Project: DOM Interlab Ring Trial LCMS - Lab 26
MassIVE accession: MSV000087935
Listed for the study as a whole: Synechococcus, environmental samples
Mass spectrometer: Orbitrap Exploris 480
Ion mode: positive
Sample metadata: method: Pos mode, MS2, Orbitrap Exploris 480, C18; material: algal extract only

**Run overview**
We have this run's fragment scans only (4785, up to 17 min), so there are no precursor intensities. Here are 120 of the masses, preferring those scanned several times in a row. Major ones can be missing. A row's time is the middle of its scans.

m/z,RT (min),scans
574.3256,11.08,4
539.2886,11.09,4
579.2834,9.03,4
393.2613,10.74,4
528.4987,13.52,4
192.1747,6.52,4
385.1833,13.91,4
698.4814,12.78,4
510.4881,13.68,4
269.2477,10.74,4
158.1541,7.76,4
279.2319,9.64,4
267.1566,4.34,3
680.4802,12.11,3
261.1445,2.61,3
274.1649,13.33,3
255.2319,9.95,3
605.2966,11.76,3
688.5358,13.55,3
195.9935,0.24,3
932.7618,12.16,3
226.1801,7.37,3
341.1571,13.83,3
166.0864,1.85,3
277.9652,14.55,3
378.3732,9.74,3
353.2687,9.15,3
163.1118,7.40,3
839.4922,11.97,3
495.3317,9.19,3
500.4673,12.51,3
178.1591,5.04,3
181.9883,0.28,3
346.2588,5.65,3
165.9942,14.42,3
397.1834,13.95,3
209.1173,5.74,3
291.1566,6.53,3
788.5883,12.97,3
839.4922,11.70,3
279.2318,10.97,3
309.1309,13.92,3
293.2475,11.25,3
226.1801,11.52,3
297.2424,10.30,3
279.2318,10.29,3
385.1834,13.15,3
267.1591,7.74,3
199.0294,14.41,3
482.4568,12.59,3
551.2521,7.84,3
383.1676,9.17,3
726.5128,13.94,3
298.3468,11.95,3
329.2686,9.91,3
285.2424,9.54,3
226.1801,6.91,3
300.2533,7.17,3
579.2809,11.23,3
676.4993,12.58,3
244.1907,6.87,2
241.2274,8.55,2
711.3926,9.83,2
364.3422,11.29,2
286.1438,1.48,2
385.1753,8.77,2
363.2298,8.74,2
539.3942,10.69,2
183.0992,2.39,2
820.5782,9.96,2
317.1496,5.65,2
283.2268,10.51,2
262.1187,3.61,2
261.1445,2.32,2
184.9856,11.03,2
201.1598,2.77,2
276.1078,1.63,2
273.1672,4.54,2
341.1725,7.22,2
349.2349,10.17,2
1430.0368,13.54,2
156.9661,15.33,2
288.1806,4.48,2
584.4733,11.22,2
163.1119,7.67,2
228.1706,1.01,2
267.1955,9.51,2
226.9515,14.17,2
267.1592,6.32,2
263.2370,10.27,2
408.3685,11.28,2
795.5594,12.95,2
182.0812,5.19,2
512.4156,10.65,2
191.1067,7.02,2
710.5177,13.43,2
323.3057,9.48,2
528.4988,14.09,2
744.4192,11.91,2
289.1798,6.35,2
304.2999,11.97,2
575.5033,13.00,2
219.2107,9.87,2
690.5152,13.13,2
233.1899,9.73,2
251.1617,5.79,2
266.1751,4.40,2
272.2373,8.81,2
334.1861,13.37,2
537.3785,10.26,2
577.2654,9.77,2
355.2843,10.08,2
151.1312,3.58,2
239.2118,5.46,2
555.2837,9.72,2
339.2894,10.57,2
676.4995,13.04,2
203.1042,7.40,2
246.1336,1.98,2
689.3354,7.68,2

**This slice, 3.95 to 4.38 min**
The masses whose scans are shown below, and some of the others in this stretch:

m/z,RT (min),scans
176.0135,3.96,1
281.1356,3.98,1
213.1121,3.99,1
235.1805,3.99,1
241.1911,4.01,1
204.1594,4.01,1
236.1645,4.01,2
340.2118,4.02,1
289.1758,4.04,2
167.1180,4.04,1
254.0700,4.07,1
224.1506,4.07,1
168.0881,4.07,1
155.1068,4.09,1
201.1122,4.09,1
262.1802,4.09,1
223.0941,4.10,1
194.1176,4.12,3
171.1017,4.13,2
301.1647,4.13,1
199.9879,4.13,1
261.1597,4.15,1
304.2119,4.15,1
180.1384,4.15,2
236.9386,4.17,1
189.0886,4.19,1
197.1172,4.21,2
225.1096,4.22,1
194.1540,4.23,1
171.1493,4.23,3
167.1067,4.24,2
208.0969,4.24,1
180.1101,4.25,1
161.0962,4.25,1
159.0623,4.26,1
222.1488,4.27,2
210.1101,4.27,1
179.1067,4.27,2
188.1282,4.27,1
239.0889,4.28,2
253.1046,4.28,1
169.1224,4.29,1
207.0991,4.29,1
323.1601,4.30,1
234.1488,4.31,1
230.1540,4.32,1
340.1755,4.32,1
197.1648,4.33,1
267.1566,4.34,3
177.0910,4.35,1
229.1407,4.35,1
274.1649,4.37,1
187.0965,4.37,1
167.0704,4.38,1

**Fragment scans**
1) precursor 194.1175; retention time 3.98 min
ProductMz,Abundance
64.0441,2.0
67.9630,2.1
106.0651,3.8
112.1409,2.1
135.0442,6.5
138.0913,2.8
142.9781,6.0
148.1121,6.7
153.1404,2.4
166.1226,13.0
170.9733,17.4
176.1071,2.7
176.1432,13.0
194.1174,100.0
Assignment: Ion formula C11H16NO2+; adduct and structure open. A better scan would help confirm this.

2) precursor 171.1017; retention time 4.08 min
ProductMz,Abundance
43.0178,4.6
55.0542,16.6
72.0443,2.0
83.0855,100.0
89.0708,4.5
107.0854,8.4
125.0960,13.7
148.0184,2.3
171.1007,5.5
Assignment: Ion formula C9H15O3+; adduct and structure open. Confidence 1.00.
Annotated peaks:
  m/z 171.1007 C9H15O3+ (precursor)
  m/z 125.0960 C8H13O+ loss of CH2O2
  m/z 107.0854 C8H11+ loss of CH2O2 + H2O
  m/z 83.0855 C6H11+ loss of C3H4O3
  m/z 55.0542 C4H7+
  m/z 43.0178 C2H3O+

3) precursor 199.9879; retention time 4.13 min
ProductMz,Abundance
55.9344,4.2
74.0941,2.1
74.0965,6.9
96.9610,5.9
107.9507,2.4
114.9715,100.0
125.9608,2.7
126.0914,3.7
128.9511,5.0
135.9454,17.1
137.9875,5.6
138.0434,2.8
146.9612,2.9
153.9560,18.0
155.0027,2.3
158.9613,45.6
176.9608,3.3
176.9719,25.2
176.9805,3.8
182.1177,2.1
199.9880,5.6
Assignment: Reads as inorganic or metal-containing ion. Confidence 0.80.

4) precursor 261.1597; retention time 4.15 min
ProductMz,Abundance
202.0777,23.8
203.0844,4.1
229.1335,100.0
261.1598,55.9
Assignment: Likely formula C15H20N2O2 ([M+H]+, ion C15H21N2O2+). Confidence 0.85.
Annotated peaks:
  m/z 261.1598 C15H21N2O2+ (precursor)
  m/z 229.1335 C14H17N2O+ loss of CH4O
Ranked candidates for C15H20N2O2 [M+H]+:
  COC1(OC)CCCN2CC(c3ccccc3)N=C21: 23%
  something else: 77%

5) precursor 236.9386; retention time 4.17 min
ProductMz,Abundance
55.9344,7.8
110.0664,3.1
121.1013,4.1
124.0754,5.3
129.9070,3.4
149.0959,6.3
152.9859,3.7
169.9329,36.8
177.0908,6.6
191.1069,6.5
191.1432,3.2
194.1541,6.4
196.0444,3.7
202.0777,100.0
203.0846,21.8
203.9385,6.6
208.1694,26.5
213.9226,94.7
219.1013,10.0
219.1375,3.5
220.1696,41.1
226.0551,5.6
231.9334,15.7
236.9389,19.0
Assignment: Reads as inorganic or metal-containing ion. Confidence 0.80.

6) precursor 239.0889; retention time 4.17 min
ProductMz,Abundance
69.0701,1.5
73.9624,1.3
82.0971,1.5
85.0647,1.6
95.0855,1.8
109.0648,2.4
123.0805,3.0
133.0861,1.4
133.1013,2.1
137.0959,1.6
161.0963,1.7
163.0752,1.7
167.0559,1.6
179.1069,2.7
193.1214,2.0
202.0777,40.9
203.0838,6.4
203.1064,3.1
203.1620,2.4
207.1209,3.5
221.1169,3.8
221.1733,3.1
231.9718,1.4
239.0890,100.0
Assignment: Ion formula C10H16NaO5+; adduct and structure open. This ion alone may not settle the call.

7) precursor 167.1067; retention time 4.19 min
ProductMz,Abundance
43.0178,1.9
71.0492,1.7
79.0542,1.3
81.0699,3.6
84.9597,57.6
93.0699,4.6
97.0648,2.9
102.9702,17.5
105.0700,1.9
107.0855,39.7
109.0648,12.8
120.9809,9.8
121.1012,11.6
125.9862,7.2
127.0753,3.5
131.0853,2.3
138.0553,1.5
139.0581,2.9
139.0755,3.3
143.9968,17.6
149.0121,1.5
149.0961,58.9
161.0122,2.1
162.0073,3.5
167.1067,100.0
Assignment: Ion formula C10H15O2+; adduct and structure open. Confidence 1.00.
Annotated peaks:
  m/z 167.1067 C10H15O2+ (precursor)
  m/z 149.0961 C10H13O+ loss of H2O
  m/z 139.0755 C8H11O2+ loss of C2H4
  m/z 127.0753 C7H11O2+ loss of C3H4
  m/z 121.1012 C9H13+ loss of CH2O2
  m/z 109.0648 C7H9O+ loss of C3H6O
  m/z 107.0855 C8H11+ loss of C2H4O2
  m/z 97.0648 C6H9O+ loss of C4H6O
  m/z 93.0699 C7H9+ loss of C3H6O2
  m/z 81.0699 C6H9+ loss of C4H6O2

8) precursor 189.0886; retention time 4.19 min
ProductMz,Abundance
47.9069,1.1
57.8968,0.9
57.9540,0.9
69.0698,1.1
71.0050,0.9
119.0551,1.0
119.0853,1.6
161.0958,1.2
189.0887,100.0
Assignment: Ion formula C10H14NaO2+; adduct and structure open. This ion alone may not settle the call.

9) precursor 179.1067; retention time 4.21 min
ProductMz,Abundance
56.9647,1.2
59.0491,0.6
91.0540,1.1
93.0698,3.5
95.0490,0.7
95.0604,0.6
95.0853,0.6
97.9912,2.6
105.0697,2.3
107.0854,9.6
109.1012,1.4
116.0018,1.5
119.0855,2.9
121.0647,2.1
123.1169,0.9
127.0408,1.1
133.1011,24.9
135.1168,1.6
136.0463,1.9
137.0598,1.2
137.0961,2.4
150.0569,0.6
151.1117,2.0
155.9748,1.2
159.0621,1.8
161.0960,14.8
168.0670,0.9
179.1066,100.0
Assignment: Ion formula C11H15O2+; adduct and structure open. Confidence 1.00.
Annotated peaks:
  m/z 179.1066 C11H15O2+ (precursor)
  m/z 161.0960 C11H13O+ loss of H2O
  m/z 151.1117 C10H15O+ loss of CO
  m/z 137.0961 C9H13O+ loss of C2H2O
  m/z 137.0598 C8H9O2+ loss of C3H6
  m/z 135.1168 C10H15+ loss of CO2
  m/z 133.1011 C10H13+ loss of CH2O2
  m/z 121.0647 C8H9O+ loss of C3H6O
  m/z 119.0855 C9H11+ loss of C2H4O2
  m/z 109.1012 C8H13+ loss of C3H2O2
  m/z 107.0854 C8H11+ loss of C3H4O2
  m/z 105.0697 C8H9+ loss of C3H6O2
  m/z 93.0698 C7H9+ loss of C4H6O2
  m/z 91.0540 C7H7+ loss of C4H8O2

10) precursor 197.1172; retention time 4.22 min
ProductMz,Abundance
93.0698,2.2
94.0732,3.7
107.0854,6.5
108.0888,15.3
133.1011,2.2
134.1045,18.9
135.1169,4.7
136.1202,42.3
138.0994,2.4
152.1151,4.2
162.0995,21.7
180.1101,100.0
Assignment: Ion formula C11H17O3+; adduct and structure open. A better scan would help confirm this. Much of the strong signal is not assigned to this ion.

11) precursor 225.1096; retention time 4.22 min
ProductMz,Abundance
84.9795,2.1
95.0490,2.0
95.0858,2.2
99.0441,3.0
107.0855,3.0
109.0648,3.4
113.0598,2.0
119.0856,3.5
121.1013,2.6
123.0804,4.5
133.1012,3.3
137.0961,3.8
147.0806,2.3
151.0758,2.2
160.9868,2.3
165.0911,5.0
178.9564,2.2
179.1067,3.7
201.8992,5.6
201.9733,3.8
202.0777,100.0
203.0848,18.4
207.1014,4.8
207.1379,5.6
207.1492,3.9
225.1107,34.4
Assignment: Ion formula probably C10H18NaO4+. The call may need more than this one scan. Much of the strong signal is not assigned to this ion.

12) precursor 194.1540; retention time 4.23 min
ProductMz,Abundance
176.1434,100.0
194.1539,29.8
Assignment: Likely formula C12H19NO ([M+H]+, ion C12H20NO+). A better scan would help confirm this. Confidence 0.92.
Annotated peaks:
  m/z 194.1539 C12H20NO+ (precursor)
  m/z 176.1434 C12H18N+ loss of H2O
Ranked candidates for C12H19NO [M+H]+:
  Etafedrine, CCN(C)C(C)C(O)c1ccccc1: 26%
  2-(methylamino)-1-(4-propan-2-ylphenyl)ethanol, CNCC(O)c1ccc(C(C)C)cc1: 6%
  2-(butylamino)-1-phenylethanol, CCCCNCC(O)c1ccccc1: 3%
  something else: 65%

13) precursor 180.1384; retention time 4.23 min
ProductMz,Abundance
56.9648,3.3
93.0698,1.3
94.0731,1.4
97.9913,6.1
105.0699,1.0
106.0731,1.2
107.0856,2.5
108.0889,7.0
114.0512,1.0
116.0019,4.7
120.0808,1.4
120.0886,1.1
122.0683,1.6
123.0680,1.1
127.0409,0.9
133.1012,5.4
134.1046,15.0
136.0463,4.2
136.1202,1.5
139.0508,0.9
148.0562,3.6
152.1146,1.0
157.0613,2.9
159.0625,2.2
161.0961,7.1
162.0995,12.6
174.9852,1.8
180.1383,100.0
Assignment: Ion formula C11H18NO+; adduct and structure open. A better scan would help confirm this.

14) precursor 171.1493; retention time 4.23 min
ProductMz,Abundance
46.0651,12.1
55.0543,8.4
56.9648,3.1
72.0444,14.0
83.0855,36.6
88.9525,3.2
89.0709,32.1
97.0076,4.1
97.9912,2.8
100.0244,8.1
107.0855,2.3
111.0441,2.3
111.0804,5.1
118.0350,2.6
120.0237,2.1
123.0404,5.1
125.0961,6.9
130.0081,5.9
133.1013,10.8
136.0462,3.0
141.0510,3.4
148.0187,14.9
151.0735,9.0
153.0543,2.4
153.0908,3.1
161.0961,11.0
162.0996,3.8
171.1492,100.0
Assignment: Likely formula C9H18N2O ([M+H]+, ion C9H19N2O+). Confidence 0.89.
Annotated peaks:
  m/z 171.1492 C9H19N2O+ (precursor)
  m/z 125.0961 C8H13O+ loss of CH6N2
  m/z 111.0804 C7H11O+ loss of C2H8N2
  m/z 107.0855 C8H11+
  m/z 89.0709 C3H9N2O+ loss of C6H10
  m/z 83.0855 C6H11+ loss of C3H8N2O
  m/z 72.0444 C3H6NO+ loss of C6H13N
  m/z 55.0543 C4H7+
  m/z 46.0651 C2H8N+

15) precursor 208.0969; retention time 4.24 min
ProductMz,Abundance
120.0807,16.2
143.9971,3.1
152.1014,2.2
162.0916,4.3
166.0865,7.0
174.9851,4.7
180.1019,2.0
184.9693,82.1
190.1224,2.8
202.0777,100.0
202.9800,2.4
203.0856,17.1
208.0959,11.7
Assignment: Ion formula probably C11H14NO3+. Much of the strong signal is not assigned to this ion.

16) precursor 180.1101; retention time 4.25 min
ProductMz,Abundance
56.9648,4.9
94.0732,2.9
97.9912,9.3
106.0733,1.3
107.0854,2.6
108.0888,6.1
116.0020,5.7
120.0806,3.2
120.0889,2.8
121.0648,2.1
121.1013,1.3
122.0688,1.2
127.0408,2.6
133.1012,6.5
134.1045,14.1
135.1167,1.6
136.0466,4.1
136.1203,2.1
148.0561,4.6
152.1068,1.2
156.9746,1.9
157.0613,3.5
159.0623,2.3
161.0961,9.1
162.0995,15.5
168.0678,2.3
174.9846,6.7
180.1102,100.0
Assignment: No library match. No formula scored well. Losses from the precursor: H2O to 162.0995, CO2 to 136.1203, CH2O2 to 134.1045, C2H4O2 to 120.0889.

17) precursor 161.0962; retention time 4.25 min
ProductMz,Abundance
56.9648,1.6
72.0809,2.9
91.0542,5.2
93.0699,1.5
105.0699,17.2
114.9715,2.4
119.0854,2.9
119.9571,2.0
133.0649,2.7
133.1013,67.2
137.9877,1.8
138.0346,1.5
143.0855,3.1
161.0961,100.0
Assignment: Ion formula C11H13O+; adduct and structure open. Possibly formed in the source. Confidence 1.00.
Annotated peaks:
  m/z 161.0961 C11H13O+ (precursor)
  m/z 143.0855 C11H11+ loss of H2O
  m/z 133.1013 C10H13+ loss of CO
  m/z 133.0649 C9H9O+ loss of C2H4
  m/z 119.0854 C9H11+ loss of C2H2O
  m/z 105.0699 C8H9+ loss of C3H4O
  m/z 91.0542 C7H7+ loss of C4H6O

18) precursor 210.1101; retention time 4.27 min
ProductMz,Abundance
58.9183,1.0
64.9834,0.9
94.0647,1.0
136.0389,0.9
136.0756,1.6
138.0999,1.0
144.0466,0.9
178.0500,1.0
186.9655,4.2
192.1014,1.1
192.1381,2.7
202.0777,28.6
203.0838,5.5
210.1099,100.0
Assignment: Ion formula C9H17NNaO3+; adduct and structure open. This ion alone may not settle the call.

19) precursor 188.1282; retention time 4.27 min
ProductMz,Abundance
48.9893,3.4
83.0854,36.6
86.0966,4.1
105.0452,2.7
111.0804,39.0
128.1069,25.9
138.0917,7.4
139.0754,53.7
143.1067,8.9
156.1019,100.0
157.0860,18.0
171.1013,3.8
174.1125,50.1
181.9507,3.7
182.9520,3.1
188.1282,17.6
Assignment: Likely formula C9H17NO3 ([M+H]+, ion C9H18NO3+). Confidence 0.93. Likely class: Fatty Acyls.
Annotated peaks:
  m/z 188.1282 C9H18NO3+ (precursor)
  m/z 174.1125 C8H16NO3+ loss of CH2
  m/z 157.0860 C8H13O3+ loss of CH5N
  m/z 156.1019 C8H14NO2+ loss of CH4O
  m/z 143.1067 C8H15O2+ loss of CH3NO
  m/z 139.0754 C8H11O2+
  m/z 138.0917 C8H12NO+
  m/z 128.1069 C7H14NO+ loss of C2H4O2
  m/z 111.0804 C7H11O+ loss of C2H7NO2
  m/z 86.0966 C5H12N+
  m/z 83.0854 C6H11+
Ranked candidates for C9H17NO3 [M+H]+:
  methyl 8-amino-8-oxooctanoate, COC(=O)CCCCCCC(N)=O: 35%
  9-amino-9-oxononanoic acid, NC(=O)CCCCCCCC(=O)O: 4%
  something else: 61%

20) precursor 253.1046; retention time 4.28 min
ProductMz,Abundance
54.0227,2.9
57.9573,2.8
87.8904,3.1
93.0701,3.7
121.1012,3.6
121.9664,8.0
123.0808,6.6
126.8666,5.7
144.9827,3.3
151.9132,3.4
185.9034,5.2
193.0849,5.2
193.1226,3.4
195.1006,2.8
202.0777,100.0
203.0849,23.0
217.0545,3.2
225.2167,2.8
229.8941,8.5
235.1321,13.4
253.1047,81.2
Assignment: Ion formula probably C11H18NaO5+. This ion alone may not settle the call. Much of the strong signal is not assigned to this ion.

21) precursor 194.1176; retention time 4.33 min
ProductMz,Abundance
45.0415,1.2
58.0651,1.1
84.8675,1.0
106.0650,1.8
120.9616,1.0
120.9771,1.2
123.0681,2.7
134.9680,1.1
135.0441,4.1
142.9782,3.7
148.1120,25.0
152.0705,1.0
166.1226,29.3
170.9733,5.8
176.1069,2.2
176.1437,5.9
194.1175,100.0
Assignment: Likely formula C11H15NO2 ([M+H]+, ion C11H16NO2+). Confidence 0.96.
Annotated peaks:
  m/z 194.1175 C11H16NO2+ (precursor)
  m/z 176.1069 C11H14NO+ loss of H2O
  m/z 166.1226 C10H16NO+ loss of CO
  m/z 148.1120 C10H14N+ loss of CH2O2
  m/z 135.0441 C8H7O2+ loss of C3H9N
  m/z 106.0650 C7H8N+ loss of C4H8O2

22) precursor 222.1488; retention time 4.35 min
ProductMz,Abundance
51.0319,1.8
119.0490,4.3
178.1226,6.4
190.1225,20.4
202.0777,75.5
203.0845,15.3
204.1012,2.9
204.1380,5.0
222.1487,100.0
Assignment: Ion formula probably C13H20NO2+. This ion alone may not settle the call.

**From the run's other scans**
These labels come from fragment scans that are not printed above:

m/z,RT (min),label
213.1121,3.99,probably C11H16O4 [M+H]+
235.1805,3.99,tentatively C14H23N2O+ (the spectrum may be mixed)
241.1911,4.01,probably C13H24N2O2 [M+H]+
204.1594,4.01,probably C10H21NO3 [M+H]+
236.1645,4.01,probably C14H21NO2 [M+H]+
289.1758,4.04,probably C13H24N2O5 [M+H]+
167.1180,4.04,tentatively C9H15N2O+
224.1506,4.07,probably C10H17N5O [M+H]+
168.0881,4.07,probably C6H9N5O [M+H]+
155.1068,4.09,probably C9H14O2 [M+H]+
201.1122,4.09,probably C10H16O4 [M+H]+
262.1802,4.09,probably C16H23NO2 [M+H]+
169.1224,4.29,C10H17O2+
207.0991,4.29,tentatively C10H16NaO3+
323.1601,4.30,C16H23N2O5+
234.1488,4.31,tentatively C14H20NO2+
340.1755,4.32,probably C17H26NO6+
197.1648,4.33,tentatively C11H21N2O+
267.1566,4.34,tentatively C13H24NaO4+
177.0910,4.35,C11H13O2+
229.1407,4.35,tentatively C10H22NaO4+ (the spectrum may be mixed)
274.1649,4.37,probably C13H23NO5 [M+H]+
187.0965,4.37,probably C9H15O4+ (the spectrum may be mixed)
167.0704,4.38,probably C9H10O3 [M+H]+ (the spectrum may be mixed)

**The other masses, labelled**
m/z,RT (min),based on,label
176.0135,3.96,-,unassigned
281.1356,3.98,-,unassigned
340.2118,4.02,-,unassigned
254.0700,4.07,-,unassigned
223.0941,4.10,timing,probably [M+Na]+ of the molecule that gives 201.1122 (C10H16O4)
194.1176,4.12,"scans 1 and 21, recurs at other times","probably C11H15NO2 [M+H]+ (perhaps background, or a peak's tail)"
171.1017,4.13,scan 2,C9H15O3+
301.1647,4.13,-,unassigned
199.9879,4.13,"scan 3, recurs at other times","probably an inorganic or metal-containing ion (perhaps background, or a peak's tail)"
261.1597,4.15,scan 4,probably C15H20N2O2 [M+H]+
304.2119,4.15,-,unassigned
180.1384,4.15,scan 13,probably C11H18NO+
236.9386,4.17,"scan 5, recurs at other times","probably an inorganic or metal-containing ion (perhaps background, or a peak's tail)"
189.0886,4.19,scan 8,probably C10H14NaO2+
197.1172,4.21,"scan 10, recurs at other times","probably C11H17O3+ (the spectrum may be mixed) (perhaps background, or a peak's tail)"
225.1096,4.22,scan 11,tentatively C10H18NaO4+ (the spectrum may be mixed)
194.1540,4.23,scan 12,probably C12H19NO [M+H]+
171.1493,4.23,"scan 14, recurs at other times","probably C9H18N2O [M+H]+ (perhaps background, or a peak's tail)"
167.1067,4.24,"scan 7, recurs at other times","C10H15O2+ (perhaps background, or a peak's tail)"
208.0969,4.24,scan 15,tentatively C11H14NO3+ (the spectrum may be mixed)
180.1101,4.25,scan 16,unassigned
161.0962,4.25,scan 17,C11H13O+
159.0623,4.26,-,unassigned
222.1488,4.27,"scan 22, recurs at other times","tentatively C13H20NO2+ (perhaps background, or a peak's tail)"
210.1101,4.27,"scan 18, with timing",probably [M+Na]+ of the molecule that gives 188.1282 (C9H17NO3)
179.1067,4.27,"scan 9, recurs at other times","C11H15O2+ (perhaps background, or a peak's tail)"
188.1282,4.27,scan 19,probably C9H17NO3 [M+H]+
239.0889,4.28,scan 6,probably C10H16NaO5+
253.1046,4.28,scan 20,tentatively C11H18NaO5+ (the spectrum may be mixed)
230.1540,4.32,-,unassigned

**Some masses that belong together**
- At 4.09 min, 2 masses probably come from one molecule, C10H16O4: 201.1122 [M+H]+ and 223.0941 [M+Na]+.
- At 4.27 min, 2 masses probably come from one molecule, C9H17NO3: 188.1282 [M+H]+ and 210.1101 [M+Na]+.